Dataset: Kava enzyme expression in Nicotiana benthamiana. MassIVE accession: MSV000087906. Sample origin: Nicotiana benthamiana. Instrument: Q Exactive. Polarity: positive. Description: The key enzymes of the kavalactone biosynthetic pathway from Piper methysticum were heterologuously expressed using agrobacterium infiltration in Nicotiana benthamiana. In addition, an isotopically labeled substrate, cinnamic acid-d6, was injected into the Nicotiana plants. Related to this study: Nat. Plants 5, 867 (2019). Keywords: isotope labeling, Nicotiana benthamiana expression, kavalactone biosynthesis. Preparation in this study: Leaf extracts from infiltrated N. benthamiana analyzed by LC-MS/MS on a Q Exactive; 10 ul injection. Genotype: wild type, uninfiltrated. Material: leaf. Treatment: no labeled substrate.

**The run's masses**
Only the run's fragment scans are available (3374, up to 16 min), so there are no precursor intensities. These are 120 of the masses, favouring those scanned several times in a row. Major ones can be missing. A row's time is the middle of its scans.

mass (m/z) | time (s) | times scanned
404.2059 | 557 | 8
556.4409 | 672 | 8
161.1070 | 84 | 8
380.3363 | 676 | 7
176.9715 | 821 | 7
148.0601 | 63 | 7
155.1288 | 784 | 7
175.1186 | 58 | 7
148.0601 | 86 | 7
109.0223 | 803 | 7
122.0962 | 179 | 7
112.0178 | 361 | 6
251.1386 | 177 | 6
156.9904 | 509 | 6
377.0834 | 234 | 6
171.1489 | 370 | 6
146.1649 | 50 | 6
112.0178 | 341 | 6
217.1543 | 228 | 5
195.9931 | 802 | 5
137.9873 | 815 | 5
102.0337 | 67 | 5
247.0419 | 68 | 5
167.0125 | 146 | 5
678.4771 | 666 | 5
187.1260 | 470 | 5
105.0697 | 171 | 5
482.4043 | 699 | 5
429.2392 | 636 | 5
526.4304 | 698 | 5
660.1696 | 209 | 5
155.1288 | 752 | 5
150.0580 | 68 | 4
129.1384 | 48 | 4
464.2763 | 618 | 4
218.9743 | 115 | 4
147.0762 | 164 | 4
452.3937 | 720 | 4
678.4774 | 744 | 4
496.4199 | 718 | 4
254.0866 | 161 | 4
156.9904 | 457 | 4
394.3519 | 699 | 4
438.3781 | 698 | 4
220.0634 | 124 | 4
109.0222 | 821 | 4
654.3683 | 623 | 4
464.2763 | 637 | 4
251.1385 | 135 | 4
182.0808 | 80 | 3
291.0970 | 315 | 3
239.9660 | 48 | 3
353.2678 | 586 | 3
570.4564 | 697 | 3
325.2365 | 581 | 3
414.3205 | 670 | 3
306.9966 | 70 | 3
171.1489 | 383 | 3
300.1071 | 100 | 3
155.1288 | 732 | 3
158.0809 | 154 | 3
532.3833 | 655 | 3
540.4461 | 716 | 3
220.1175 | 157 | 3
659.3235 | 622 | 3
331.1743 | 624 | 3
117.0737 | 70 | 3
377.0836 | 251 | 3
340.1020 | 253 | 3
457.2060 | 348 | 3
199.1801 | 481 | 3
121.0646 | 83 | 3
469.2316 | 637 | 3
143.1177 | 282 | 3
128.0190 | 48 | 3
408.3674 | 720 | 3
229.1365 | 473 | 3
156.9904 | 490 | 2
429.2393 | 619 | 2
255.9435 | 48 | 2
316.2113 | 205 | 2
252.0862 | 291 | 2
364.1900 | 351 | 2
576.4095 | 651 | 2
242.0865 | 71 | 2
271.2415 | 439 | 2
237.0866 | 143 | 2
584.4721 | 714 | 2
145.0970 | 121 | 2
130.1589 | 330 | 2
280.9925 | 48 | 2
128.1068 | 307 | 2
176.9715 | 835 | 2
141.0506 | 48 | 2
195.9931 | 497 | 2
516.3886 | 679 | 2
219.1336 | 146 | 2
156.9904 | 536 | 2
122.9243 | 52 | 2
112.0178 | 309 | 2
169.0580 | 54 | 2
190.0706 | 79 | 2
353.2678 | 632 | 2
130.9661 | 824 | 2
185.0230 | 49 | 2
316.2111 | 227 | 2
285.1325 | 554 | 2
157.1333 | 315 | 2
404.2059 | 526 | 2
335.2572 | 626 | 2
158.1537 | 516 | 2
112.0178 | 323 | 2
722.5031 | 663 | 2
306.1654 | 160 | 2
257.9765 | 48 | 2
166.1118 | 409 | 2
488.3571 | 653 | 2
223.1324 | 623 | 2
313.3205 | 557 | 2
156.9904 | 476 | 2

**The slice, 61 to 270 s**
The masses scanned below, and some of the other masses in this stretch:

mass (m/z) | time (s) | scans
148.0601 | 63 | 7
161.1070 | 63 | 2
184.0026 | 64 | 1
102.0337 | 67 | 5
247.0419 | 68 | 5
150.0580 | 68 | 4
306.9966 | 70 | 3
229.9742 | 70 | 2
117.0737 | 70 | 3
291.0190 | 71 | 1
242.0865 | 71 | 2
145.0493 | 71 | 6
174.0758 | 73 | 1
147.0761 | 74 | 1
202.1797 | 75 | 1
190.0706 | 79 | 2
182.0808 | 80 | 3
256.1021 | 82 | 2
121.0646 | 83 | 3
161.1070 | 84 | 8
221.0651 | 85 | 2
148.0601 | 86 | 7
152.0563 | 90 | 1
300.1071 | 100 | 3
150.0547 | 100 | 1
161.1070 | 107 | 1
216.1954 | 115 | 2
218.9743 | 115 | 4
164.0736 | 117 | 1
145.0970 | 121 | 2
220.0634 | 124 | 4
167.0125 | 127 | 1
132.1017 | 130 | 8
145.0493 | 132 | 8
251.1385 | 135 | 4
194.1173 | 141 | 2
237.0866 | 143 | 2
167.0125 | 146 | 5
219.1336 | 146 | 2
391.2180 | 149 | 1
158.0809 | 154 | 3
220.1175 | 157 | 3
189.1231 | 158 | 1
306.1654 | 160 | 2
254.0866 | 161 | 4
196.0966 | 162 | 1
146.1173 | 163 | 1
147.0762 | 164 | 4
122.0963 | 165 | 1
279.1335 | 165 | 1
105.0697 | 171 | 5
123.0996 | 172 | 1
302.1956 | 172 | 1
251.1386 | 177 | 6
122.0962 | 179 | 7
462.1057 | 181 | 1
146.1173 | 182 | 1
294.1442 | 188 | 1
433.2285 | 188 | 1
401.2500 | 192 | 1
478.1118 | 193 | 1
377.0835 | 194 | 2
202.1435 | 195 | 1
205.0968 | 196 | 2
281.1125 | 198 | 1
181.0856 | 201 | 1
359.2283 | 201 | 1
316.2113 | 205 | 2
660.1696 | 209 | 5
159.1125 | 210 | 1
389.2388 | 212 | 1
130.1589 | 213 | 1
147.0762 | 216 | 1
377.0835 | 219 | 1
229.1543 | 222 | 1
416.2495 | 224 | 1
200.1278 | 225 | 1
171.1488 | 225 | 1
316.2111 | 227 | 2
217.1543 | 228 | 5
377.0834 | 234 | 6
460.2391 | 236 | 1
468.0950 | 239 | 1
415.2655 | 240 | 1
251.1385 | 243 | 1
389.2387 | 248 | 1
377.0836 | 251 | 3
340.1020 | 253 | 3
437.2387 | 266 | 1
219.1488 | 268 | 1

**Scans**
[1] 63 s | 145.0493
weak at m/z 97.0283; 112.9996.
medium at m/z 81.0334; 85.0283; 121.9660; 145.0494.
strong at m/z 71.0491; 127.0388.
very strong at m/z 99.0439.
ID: Composition C6H9O4+; not identified further.
Peak formulas, by exact mass:
- 145.0494 precursor
- 127.0388 C6H7O3+
- 99.0439 C5H7O2+
- 97.0283 C5H5O2+
- 85.0283 C4H5O2+
- 81.0334 C5H5O+
- 71.0491 C4H7O+

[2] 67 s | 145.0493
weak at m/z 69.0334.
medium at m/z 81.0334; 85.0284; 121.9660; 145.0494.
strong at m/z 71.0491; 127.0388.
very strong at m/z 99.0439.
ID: Composition C6H9O4+; not identified further.
Peak formulas, by exact mass:
- 145.0494 precursor
- 127.0388 C6H7O3+
- 99.0439 C5H7O2+
- 85.0284 C4H5O2+
- 81.0334 C5H5O+
- 71.0491 C4H7O+
- 69.0334 C4H5O+

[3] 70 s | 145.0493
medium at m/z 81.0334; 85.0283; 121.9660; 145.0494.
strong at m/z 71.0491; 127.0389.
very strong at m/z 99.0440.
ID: Composition C6H9O4+; not identified further.
Peak formulas, by exact mass:
- 145.0494 precursor
- 127.0389 C6H7O3+
- 99.0440 C5H7O2+
- 85.0283 C4H5O2+
- 81.0334 C5H5O+
- 71.0491 C4H7O+

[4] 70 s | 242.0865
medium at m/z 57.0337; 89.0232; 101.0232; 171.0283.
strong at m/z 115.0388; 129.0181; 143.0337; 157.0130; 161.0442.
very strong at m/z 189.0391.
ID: Likely formula C7H12O8 ([M+NH4]+, ion C7H16NO8+).
Peak formulas, by exact mass:
- 189.0391 C7H9O6+
- 171.0283 C7H7O5+
- 161.0442 C6H9O5+
- 157.0130 C6H5O5+
- 143.0337 C6H7O4+
- 129.0181 C5H5O4+
- 115.0388 C5H7O3+
- 101.0232 C4H5O3+
- 89.0232 C3H5O3+
- 57.0337 C3H5O+
Candidates for C7H12O8 [M+NH4]+, with the chance of each:
- 2,3,5-trihydroxy-4-methoxyhexanedioic acid, COC(C(O)C(=O)O)C(O)C(O)C(=O)O: 0.07
- 3,4,5,6-tetrahydroxy-4-methoxyoxane-2-carboxylic acid, COC1(O)C(O)C(O)OC(C(=O)O)C1O: 0.04
- 3,4,5,6-tetrahydroxy-3-methoxyoxane-2-carboxylic acid, COC1(O)C(C(=O)O)OC(O)C(O)C1O: 0.04
- 2,3,4-trihydroxy-5-methoxyhexanedioic acid, COC(C(=O)O)C(O)C(O)C(O)C(=O)O (in silico): 0.03
- none of these: 0.82

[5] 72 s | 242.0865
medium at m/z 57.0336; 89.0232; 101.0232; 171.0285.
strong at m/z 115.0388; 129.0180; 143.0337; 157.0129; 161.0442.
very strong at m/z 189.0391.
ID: Likely formula C7H12O8 ([M+NH4]+, ion C7H16NO8+).
Peak formulas, by exact mass:
- 189.0391 C7H9O6+
- 171.0285 C7H7O5+
- 161.0442 C6H9O5+
- 157.0129 C6H5O5+
- 143.0337 C6H7O4+
- 129.0180 C5H5O4+
- 115.0388 C5H7O3+
- 101.0232 C4H5O3+
- 89.0232 C3H5O3+
- 57.0336 C3H5O+
Candidates for C7H12O8 [M+NH4]+, with the chance of each:
- 2,3,5-trihydroxy-4-methoxyhexanedioic acid, COC(C(O)C(=O)O)C(O)C(O)C(=O)O: 0.07
- 3,4,5,6-tetrahydroxy-4-methoxyoxane-2-carboxylic acid, COC1(O)C(O)C(O)OC(C(=O)O)C1O: 0.04
- 3,4,5,6-tetrahydroxy-3-methoxyoxane-2-carboxylic acid, COC1(O)C(C(=O)O)OC(O)C(O)C1O: 0.04
- 2,3,4-trihydroxy-5-methoxyhexanedioic acid, COC(C(=O)O)C(O)C(O)C(O)C(=O)O (in silico): 0.03
- none of these: 0.82

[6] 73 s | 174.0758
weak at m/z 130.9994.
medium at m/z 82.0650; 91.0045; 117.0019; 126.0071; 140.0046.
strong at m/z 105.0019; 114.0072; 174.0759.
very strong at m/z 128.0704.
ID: Likely formula C7H11NO4 ([M+H]+, ion C7H12NO4+).
Peak formulas, by exact mass:
- 174.0759 precursor
- 128.0704 C6H10NO2+
- 82.0650 C5H8N+
Candidates for C7H11NO4 [M+H]+, with the chance of each:
- 2,6-Piperidinedicarboxylic acid, O=C(O)C1CCCC(C(=O)O)N1: 0.08
- CC1(C(=O)O)CCC(C(=O)O)N1 (in silico): 0.04
- 1-methylpyrrolidine-2,5-dicarboxylic acid, CN1C(C(=O)O)CCC1C(=O)O: 0.04
- none of these: 0.84

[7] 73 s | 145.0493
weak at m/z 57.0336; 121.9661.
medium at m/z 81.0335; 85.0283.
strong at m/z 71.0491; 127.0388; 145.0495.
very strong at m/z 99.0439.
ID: Composition C6H9O4+; not identified further.
Peak formulas, by exact mass:
- 145.0495 precursor
- 127.0388 C6H7O3+
- 99.0439 C5H7O2+
- 85.0283 C4H5O2+
- 81.0335 C5H5O+
- 71.0491 C4H7O+
- 57.0336 C3H5O+

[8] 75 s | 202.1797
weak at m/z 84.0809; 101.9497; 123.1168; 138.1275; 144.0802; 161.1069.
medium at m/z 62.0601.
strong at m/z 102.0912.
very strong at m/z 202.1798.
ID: [M+H]+ of C11H23NO2. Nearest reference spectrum 4-Hydroxy-1-(2-hydroxyethyl)-2,2,6,6-tetramethylpiperidine, C(O)CN1C(C)(C)CC(O)CC1(C)C; the fit is partial, so an isomer is as likely.
Peak formulas, by exact mass:
- 202.1798 precursor
- 123.1168 C9H15+
- 102.0912 C5H12NO+
- 84.0809 C5H10N+
- 62.0601 C2H8NO+

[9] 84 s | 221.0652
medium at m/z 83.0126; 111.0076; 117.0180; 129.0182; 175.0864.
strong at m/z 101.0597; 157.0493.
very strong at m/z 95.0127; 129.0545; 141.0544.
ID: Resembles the [M+H]+ spectrum of Ascorbic acid (O=C1OC(C(O)CO)C(O)=C1O, m/z 177.0394); the precursor differs by +C2H4O. That gives C8H12O7 ([M+H]+). The link is tentative.
Peak formulas, by exact mass:
- 157.0493 C7H9O4+
- 141.0544 C7H9O3+
- 129.0545 C6H9O3+
- 129.0182 C5H5O4+
- 111.0076 C5H3O3+
- 101.0597 C5H9O2+
- 95.0127 C5H3O2+
- 83.0126 C4H3O2+

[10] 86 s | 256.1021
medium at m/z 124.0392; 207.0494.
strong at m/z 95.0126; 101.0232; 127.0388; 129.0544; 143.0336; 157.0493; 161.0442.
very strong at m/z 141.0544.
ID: Likely formula C8H14O8 ([M+NH4]+, ion C8H18NO8+).
Peak formulas, by exact mass:
- 207.0494 C7H11O7+
- 161.0442 C6H9O5+
- 157.0493 C7H9O4+
- 143.0336 C6H7O4+
- 141.0544 C7H9O3+
- 129.0544 C6H9O3+
- 127.0388 C6H7O3+
- 101.0232 C4H5O3+
- 95.0126 C5H3O2+

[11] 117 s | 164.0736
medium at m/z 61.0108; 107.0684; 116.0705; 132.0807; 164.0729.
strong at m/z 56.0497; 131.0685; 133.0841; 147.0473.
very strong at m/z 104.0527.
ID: Composition C6H14NO2S+; not identified further. Class: Carboxylic acids and derivatives.
Peak formulas, by exact mass:
- 164.0729 precursor
- 147.0473 C6H11O2S+
- 116.0705 C5H10NO2+
- 104.0527 C4H10NS+
- 61.0108 C2H5S+
- 56.0497 C3H6N+

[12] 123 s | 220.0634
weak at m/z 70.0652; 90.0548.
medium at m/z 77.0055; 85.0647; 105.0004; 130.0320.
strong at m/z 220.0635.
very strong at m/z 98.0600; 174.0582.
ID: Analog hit: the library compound | CC12CCC(=O)N1C(C(=O)O)CS2 | [M+H]+ | delta +18.0106 | +H2O. Ion formula C8H14NO4S+. The formula is firmer than the structure.
Peak formulas, by exact mass:
- 220.0635 precursor
- 174.0582 C7H12NO2S+
- 105.0004 C3H5O2S+
- 98.0600 C5H8NO+
- 77.0055 C2H5OS+
- 70.0652 C4H8N+

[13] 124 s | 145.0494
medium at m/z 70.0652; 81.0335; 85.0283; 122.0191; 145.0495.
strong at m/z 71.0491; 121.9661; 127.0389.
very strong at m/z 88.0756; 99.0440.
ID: Composition C6H9O4+; not identified further.
Peak formulas, by exact mass:
- 145.0495 precursor
- 127.0389 C6H7O3+
- 99.0440 C5H7O2+
- 85.0283 C4H5O2+
- 81.0335 C5H5O+
- 71.0491 C4H7O+

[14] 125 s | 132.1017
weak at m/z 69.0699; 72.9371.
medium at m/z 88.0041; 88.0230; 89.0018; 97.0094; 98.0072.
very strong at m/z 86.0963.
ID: Likely formula C6H13NO2 ([M+H]+, ion C6H14NO2+).
Peak formulas, by exact mass:
- 86.0963 C5H12N+
- 69.0699 C5H9+
Candidates for C6H13NO2 [M+H]+, with the chance of each:
- Leucine, CC(C)CC(N)C(=O)O: 0.13
- Isoleucine, CCC(C)C(N)C(=O)O: 0.06
- Norleucine, CCCCC(N)C(=O)O: 0.04
- none of these: 0.77

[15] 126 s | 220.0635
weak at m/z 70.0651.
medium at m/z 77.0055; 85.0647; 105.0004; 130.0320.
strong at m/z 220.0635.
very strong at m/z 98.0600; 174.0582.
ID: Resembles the [M+H]+ spectrum of a known compound (CC12CCC(=O)N1C(C(=O)O)CS2, m/z 202.0532); the precursor differs by +H2O. That gives C8H14NO4S+. The scaffold is a hypothesis.
Peak formulas, by exact mass:
- 220.0635 precursor
- 174.0582 C7H12NO2S+
- 105.0004 C3H5O2S+
- 98.0600 C5H8NO+
- 77.0055 C2H5OS+
- 70.0651 C4H8N+

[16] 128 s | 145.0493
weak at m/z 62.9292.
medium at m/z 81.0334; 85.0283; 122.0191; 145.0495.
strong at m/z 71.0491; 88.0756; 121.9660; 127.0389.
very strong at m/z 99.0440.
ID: Composition C6H9O4+; not identified further.
Peak formulas, by exact mass:
- 145.0495 precursor
- 127.0389 C6H7O3+
- 99.0440 C5H7O2+
- 85.0283 C4H5O2+
- 81.0334 C5H5O+
- 71.0491 C4H7O+

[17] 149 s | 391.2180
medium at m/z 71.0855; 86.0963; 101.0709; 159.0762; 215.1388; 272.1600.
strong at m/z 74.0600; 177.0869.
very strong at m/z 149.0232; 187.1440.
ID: Likely formula C16H30N4O7 ([M+H]+, ion C16H31N4O7+).
Peak formulas, by exact mass:
- 272.1600 C12H22N3O4+
- 215.1388 C10H19N2O3+
- 187.1440 C9H19N2O2+
- 177.0869 C6H13N2O4+
- 159.0762 C6H11N2O3+
- 149.0232 C8H5O3+
- 101.0709 C4H9N2O+
- 86.0963 C5H12N+
- 74.0600 C3H8NO+
- 71.0855 C5H11+

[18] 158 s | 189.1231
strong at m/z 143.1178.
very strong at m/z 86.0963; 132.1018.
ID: Likely formula C8H16N2O3 ([M+H]+, ion C8H17N2O3+). Class: Carboxylic acids and derivatives.
Peak formulas, by exact mass:
- 143.1178 C7H15N2O+
- 132.1018 C6H14NO2+
- 86.0963 C5H12N+
Candidates for C8H16N2O3 [M+H]+, with the chance of each:
- Gly-Ile, CCC(C)C(NC(=O)CN)C(=O)O: 0.16
- Gly-Leu, CC(C)CC(NC(=O)CN)C(=O)O: 0.12
- none of these: 0.72

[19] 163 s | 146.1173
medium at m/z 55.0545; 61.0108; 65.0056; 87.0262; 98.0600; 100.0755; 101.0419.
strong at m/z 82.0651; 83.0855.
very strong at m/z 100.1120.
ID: Composition C7H16NO2+; not identified further. Class: Carboxylic acids and derivatives.
Peak formulas, by exact mass:
- 100.1120 C6H14N+
- 100.0755 C5H10NO+
- 98.0600 C5H8NO+
- 83.0855 C6H11+
- 82.0651 C5H8N+
- 55.0545 C4H7+

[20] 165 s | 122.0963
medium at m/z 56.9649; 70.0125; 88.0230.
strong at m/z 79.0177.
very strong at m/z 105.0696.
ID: Composition C8H12N+; not identified further.
Peak formulas, by exact mass:
- 105.0696 C8H9+

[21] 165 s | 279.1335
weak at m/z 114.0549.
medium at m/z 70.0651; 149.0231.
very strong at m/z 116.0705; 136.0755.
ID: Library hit: tyrosyl-proline; C14H18N2O4; [M+H]+; NC(Cc1ccc(O)cc1)C(=O)N1CCCC1C(=O)O.
Peak formulas, by exact mass:
- 136.0755 C8H10NO+ tyrosine immonium
- 116.0705 C5H10NO2+ from *N1CCCC1C(=O)O
- 114.0549 C5H8NO2+ from *N1CCCC1C(=O)O
- 70.0651 C4H8N+ pyrrolinium (proline/pyrrolidine immonium)

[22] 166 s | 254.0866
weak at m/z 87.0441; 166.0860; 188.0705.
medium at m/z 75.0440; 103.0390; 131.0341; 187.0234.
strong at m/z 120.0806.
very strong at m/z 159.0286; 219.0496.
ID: Likely formula C8H12O8 ([M+NH4]+, ion C8H16NO8+).
Peak formulas, by exact mass:
- 219.0496 C8H11O7+
- 187.0234 C7H7O6+
- 159.0286 C6H7O5+
- 131.0341 C5H7O4+
- 103.0390 C4H7O3+
- 87.0441 C4H7O2+
- 75.0440 C3H7O2+
Candidates for C8H12O8 [M+NH4]+, with the chance of each:
- COC(=O)C(O)C(O)(C(=O)OC)C(=O)OC (in silico): 0.13
- COC(=O)C(O)C(O)(CC(=O)O)C(=O)OC: 0.09
- none of these: 0.78

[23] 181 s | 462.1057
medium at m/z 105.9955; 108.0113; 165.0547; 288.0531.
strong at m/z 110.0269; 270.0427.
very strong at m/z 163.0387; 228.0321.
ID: Composition C18H24NO11S+; not identified further.
Peak formulas, by exact mass:
- 288.0531 C11H14NO6S+
- 270.0427 C11H12NO5S+
- 228.0321 C9H10NO4S+
- 165.0547 C9H9O3+
- 163.0387 C9H7O3+
- 110.0269 C2H8NO2S+
- 108.0113 C2H6NO2S+
- 105.9955 C2H4NO2S+

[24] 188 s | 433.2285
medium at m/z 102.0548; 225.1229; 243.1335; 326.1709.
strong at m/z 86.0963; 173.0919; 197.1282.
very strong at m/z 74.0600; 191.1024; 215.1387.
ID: Likely formula C18H32N4O8 ([M+H]+, ion C18H33N4O8+).
Peak formulas, by exact mass:
- 326.1709 C15H24N3O5+
- 243.1335 C11H19N2O4+
- 225.1229 C11H17N2O3+
- 215.1387 C10H19N2O3+
- 197.1282 C10H17N2O2+
- 191.1024 C7H15N2O4+
- 173.0919 C7H13N2O3+
- 102.0548 C4H8NO2+
- 86.0963 C5H12N+
- 74.0600 C3H8NO+

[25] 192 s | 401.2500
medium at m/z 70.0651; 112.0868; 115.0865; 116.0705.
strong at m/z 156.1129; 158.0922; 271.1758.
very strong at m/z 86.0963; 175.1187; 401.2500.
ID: Likely formula C17H32N6O5 ([M+H]+, ion C17H33N6O5+). Class: Polypeptides.
Peak formulas, by exact mass:
- 401.2500 precursor
- 271.1758 C12H23N4O3+
- 175.1187 C6H15N4O2+
- 158.0922 C6H12N3O2+
- 156.1129 C7H14N3O+
- 116.0705 C5H10NO2+
- 115.0865 C5H11N2O+
- 112.0868 C5H10N3+
- 86.0963 C5H12N+
- 70.0651 C4H8N+

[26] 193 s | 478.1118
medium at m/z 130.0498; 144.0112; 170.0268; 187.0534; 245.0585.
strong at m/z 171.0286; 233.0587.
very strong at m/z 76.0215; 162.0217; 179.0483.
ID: Likely formula C17H23N3O11S ([M+H]+, ion C17H24N3O11S+).
Peak formulas, by exact mass:
- 171.0286 C7H7O5+
- 170.0268 C7H8NO2S+
- 162.0217 C5H8NO3S+
- 144.0112 C5H6NO2S+
- 130.0498 C5H8NO3+
- 76.0215 C2H6NS+

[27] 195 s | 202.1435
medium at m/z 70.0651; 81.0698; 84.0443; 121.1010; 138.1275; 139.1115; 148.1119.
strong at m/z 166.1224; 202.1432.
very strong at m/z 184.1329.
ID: Level 3: related to the [M+H]+ ion of swainsonine, OC1CN2CCCC(O)C2C1O, with +C2H4 (+28.0313 Da). That gives C10H19NO3 ([M+H]+). The link is tentative.
Peak formulas, by exact mass:
- 202.1432 precursor
- 184.1329 C10H18NO2+
- 166.1224 C10H16NO+
- 148.1119 C10H14N+
- 138.1275 C9H16N+
- 121.1010 C9H13+
- 81.0698 C6H9+
- 70.0651 C4H8N+

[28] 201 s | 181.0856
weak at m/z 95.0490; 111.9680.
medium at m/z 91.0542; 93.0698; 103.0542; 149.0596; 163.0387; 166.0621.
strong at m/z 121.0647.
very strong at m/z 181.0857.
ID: Level 3: related to the [M+H-H2O]+ ion of IsoFerulic acid, COc1ccc(C=CC(=O)O)cc1O, with +H4 (+4.0313 Da). That gives C10H13O3+. The formula is firmer than the structure.
Peak formulas, by exact mass:
- 181.0857 precursor
- 166.0621 C9H10O3+•
- 149.0596 C9H9O2+
- 121.0647 C8H9O+
- 103.0542 C8H7+
- 93.0698 C7H9+
- 91.0542 C7H7+

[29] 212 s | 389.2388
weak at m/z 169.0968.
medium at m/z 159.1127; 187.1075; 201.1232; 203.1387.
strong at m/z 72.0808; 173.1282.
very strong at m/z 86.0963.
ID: Likely formula C17H32N4O6 ([M+H]+, ion C17H33N4O6+).
Peak formulas, by exact mass:
- 203.1387 C9H19N2O3+
- 201.1232 C9H17N2O3+
- 187.1075 C8H15N2O3+
- 173.1282 C8H17N2O2+
- 169.0968 C8H13N2O2+
- 159.1127 C7H15N2O2+
- 86.0963 C5H12N+
- 72.0808 C4H10N+

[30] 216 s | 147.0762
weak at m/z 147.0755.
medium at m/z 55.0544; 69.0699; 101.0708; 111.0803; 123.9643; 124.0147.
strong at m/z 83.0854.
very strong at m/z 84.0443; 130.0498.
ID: Composition C5H11N2O3+; not identified further. May be an in-source fragment.
Peak formulas, by exact mass:
- 147.0755 precursor
- 130.0498 C5H8NO3+
- 101.0708 C4H9N2O+
- 84.0443 C4H6NO+
- 55.0544 C4H7+

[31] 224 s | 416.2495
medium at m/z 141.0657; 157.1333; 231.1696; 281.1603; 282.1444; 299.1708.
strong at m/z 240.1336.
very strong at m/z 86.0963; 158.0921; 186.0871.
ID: Likely formula C18H33N5O6 ([M+H]+, ion C18H34N5O6+).
Peak formulas, by exact mass:
- 299.1708 C13H23N4O4+
- 282.1444 C13H20N3O4+
- 281.1603 C13H21N4O3+
- 240.1336 C11H18N3O3+
- 231.1696 C11H23N2O3+
- 186.0871 C7H12N3O3+
- 158.0921 C6H12N3O2+
- 157.1333 C8H17N2O+
- 141.0657 C6H9N2O2+
- 86.0963 C5H12N+
Candidates for C18H33N5O6 [M+H]+, with the chance of each:
- CCC(C)C(NC(=O)C(C)NC(=O)C(N)CC(N)=O)C(=O)NC(C(=O)O)C(C)C (in silico): 0.14
- CC(C)CC(NC(=O)C(C)NC(=O)C(N)CC(N)=O)C(=O)NC(C(=O)O)C(C)C (in silico): 0.04
- none of these: 0.82

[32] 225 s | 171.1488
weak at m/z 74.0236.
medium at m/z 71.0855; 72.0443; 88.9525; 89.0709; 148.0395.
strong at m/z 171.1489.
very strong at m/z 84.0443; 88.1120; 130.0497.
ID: Composition C9H19N2O+; not identified further. May be an in-source fragment.
Peak formulas, by exact mass:
- 171.1489 precursor
- 89.0709 C3H9N2O+
- 88.1120 C5H14N+
- 84.0443 C4H6NO+
- 72.0443 C3H6NO+
- 71.0855 C5H11+

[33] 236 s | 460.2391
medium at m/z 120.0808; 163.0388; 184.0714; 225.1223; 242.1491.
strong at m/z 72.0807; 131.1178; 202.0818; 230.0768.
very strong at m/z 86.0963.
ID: Likely formula C19H33N5O8 ([M+H]+, ion C19H34N5O8+).
Peak formulas, by exact mass:
- 242.1491 C11H20N3O3+
- 230.0768 C8H12N3O5+
- 225.1223 C11H17N2O3+
- 202.0818 C7H12N3O4+
- 184.0714 C7H10N3O3+
- 163.0388 C9H7O3+
- 131.1178 C6H15N2O+
- 120.0808 C8H10N+
- 86.0963 C5H12N+
- 72.0807 C4H10N+
Candidates for C19H33N5O8 [M+H]+, with the chance of each:
- CC(C)CC(NC(=O)C(NC(=O)C(CC(=O)O)NC(=O)C(N)CC(N)=O)C(C)C)C(=O)O (in silico): 0.09
- CCC(C)C(NC(=O)C(NC(=O)C(CC(=O)O)NC(=O)C(N)CC(N)=O)C(C)C)C(=O)O (in silico): 0.03
- none of these: 0.88

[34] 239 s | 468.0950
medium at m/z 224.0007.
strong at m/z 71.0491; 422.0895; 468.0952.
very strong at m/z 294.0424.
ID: Formula only (level 4): ion C20H22NO10S+; adduct uncertain.
Peak formulas, by exact mass:
- 468.0952 precursor
- 422.0895 C19H20NO8S+
- 294.0424 C13H12NO5S+
- 224.0007 C9H6NO4S+
- 71.0491 C4H7O+

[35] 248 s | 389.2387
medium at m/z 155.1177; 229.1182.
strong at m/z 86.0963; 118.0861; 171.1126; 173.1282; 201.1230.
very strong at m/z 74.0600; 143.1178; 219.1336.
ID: Likely formula C17H32N4O6 ([M+H]+, ion C17H33N4O6+).
Peak formulas, by exact mass:
- 229.1182 C10H17N2O4+
- 219.1336 C9H19N2O4+
- 201.1230 C9H17N2O3+
- 173.1282 C8H17N2O2+
- 171.1126 C8H15N2O2+
- 155.1177 C8H15N2O+
- 143.1178 C7H15N2O+
- 118.0861 C5H12NO2+
- 86.0963 C5H12N+
- 74.0600 C3H8NO+

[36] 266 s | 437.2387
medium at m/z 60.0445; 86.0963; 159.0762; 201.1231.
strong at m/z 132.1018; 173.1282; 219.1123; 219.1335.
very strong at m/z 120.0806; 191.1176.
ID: Likely formula C21H32N4O6 ([M+H]+, ion C21H33N4O6+).
Peak formulas, by exact mass:
- 219.1335 C9H19N2O4+
- 219.1123 C12H15N2O2+
- 201.1231 C9H17N2O3+
- 191.1176 C11H15N2O+
- 173.1282 C8H17N2O2+
- 159.0762 C6H11N2O3+
- 132.1018 C6H14NO2+
- 120.0806 C8H10N+
- 86.0963 C5H12N+
- 60.0445 C2H6NO+

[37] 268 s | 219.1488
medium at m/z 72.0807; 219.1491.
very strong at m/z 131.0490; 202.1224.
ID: Composition C13H19N2O+; not identified further. Class: Cinnamic acids and derivatives. May be an in-source fragment.
Peak formulas, by exact mass:
- 219.1491 precursor
- 202.1224 C13H16NO+
- 131.0490 C9H7O+
- 72.0807 C4H10N+

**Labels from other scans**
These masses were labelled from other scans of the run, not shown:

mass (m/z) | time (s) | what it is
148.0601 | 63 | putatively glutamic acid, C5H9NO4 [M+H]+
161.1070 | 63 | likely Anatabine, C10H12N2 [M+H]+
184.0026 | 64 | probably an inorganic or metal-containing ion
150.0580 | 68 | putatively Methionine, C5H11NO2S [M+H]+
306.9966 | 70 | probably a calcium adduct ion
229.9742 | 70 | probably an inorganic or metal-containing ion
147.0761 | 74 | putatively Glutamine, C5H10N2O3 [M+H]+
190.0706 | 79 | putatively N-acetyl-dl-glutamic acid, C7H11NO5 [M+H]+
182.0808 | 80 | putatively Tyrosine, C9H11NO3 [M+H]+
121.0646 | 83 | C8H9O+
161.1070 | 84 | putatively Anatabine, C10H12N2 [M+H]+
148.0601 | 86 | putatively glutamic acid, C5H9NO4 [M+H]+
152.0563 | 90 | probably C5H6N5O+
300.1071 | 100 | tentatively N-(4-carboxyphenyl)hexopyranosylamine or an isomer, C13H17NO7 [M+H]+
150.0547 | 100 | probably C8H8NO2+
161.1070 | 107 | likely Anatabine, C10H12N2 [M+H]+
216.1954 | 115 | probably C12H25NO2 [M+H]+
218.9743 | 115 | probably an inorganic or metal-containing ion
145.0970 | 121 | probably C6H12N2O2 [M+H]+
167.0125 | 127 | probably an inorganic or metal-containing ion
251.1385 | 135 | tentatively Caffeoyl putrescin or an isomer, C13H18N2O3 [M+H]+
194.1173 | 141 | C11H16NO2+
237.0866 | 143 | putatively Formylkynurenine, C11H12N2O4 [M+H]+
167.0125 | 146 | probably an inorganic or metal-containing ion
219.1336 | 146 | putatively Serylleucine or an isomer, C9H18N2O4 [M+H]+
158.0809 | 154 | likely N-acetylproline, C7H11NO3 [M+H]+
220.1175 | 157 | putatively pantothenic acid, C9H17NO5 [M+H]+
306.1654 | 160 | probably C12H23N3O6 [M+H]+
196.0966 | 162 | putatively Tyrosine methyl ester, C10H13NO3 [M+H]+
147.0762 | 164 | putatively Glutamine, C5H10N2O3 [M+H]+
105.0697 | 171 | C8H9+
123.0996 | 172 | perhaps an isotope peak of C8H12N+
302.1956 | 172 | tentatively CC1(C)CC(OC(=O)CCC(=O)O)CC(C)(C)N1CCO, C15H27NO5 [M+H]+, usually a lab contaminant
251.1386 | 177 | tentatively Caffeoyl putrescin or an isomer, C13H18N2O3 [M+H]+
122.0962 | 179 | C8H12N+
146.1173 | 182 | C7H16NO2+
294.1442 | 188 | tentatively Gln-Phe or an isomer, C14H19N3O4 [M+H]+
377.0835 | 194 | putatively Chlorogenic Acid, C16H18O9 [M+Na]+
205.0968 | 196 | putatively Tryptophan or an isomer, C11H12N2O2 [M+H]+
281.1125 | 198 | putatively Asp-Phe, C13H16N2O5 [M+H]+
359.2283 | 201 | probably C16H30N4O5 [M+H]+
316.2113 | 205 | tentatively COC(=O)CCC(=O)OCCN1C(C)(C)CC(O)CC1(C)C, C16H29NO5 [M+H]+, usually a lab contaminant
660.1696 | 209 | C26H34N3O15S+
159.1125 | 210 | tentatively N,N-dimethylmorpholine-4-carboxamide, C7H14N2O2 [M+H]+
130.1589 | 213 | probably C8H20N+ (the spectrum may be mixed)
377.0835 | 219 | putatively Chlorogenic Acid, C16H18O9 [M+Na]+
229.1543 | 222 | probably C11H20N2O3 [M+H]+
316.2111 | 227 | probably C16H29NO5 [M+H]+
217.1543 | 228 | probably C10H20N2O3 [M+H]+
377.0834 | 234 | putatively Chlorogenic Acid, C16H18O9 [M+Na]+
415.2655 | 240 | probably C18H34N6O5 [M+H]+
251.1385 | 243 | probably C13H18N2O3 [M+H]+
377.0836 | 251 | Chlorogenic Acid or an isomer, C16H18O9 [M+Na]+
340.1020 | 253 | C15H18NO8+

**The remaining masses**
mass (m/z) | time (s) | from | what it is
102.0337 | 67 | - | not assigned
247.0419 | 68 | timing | probably [M+Na]+ of the molecule that gives 242.0865 (C7H12O8)
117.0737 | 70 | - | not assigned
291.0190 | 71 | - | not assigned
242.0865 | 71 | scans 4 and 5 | probably C7H12O8 [M+NH4]+
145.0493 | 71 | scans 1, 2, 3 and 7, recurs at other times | C6H9O4+ (perhaps background, or a peak's tail)
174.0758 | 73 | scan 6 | probably C7H11NO4 [M+H]+
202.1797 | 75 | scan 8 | tentatively 4-Hydroxy-1-(2-hydroxyethyl)-2,2,6,6-tetramethylpiperidine or an isomer, C11H23NO2 [M+H]+, usually a lab contaminant
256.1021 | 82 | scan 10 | probably C8H14O8 [M+NH4]+
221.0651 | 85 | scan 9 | probably C8H12O7 [M+H]+
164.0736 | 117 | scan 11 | C6H14NO2S+
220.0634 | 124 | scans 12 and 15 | C8H14NO4S+
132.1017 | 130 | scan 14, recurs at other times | probably C6H13NO2 [M+H]+ (perhaps background, or a peak's tail)
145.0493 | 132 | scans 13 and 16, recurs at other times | C6H9O4+ (perhaps background, or a peak's tail)
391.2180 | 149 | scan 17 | probably C16H30N4O7 [M+H]+
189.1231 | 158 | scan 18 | probably C8H16N2O3 [M+H]+
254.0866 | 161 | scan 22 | probably C8H12O8 [M+NH4]+
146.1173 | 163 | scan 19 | C7H16NO2+
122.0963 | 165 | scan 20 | C8H12N+
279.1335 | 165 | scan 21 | putatively tyrosyl-proline, C14H18N2O4 [M+H]+
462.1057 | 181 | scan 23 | C18H24NO11S+
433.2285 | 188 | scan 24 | probably C18H32N4O8 [M+H]+
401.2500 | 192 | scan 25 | probably C17H32N6O5 [M+H]+
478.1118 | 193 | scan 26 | probably C17H23N3O11S [M+H]+
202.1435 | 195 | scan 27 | probably C10H19NO3 [M+H]+
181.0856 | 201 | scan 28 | C10H13O3+
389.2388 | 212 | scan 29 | probably C17H32N4O6 [M+H]+
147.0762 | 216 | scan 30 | C5H11N2O3+
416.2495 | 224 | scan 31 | probably C18H33N5O6 [M+H]+
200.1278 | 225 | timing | probably [M+H-NH3]+ of the molecule that gives 217.1543 (C10H20N2O3)
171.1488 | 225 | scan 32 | C9H19N2O+
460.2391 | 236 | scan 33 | probably C19H33N5O8 [M+H]+
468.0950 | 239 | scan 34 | C20H22NO10S+
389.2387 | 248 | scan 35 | probably C17H32N4O6 [M+H]+
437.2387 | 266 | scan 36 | probably C21H32N4O6 [M+H]+
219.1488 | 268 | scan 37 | C13H19N2O+

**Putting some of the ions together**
- At 71 s, 2 masses probably come from one molecule, C7H12O8: 242.0865 [M+NH4]+ and 247.0419 [M+Na]+.
- At 228 s, 2 masses probably come from one molecule, C10H20N2O3: 217.1543 [M+H]+ and 200.1278 [M+H-NH3]+.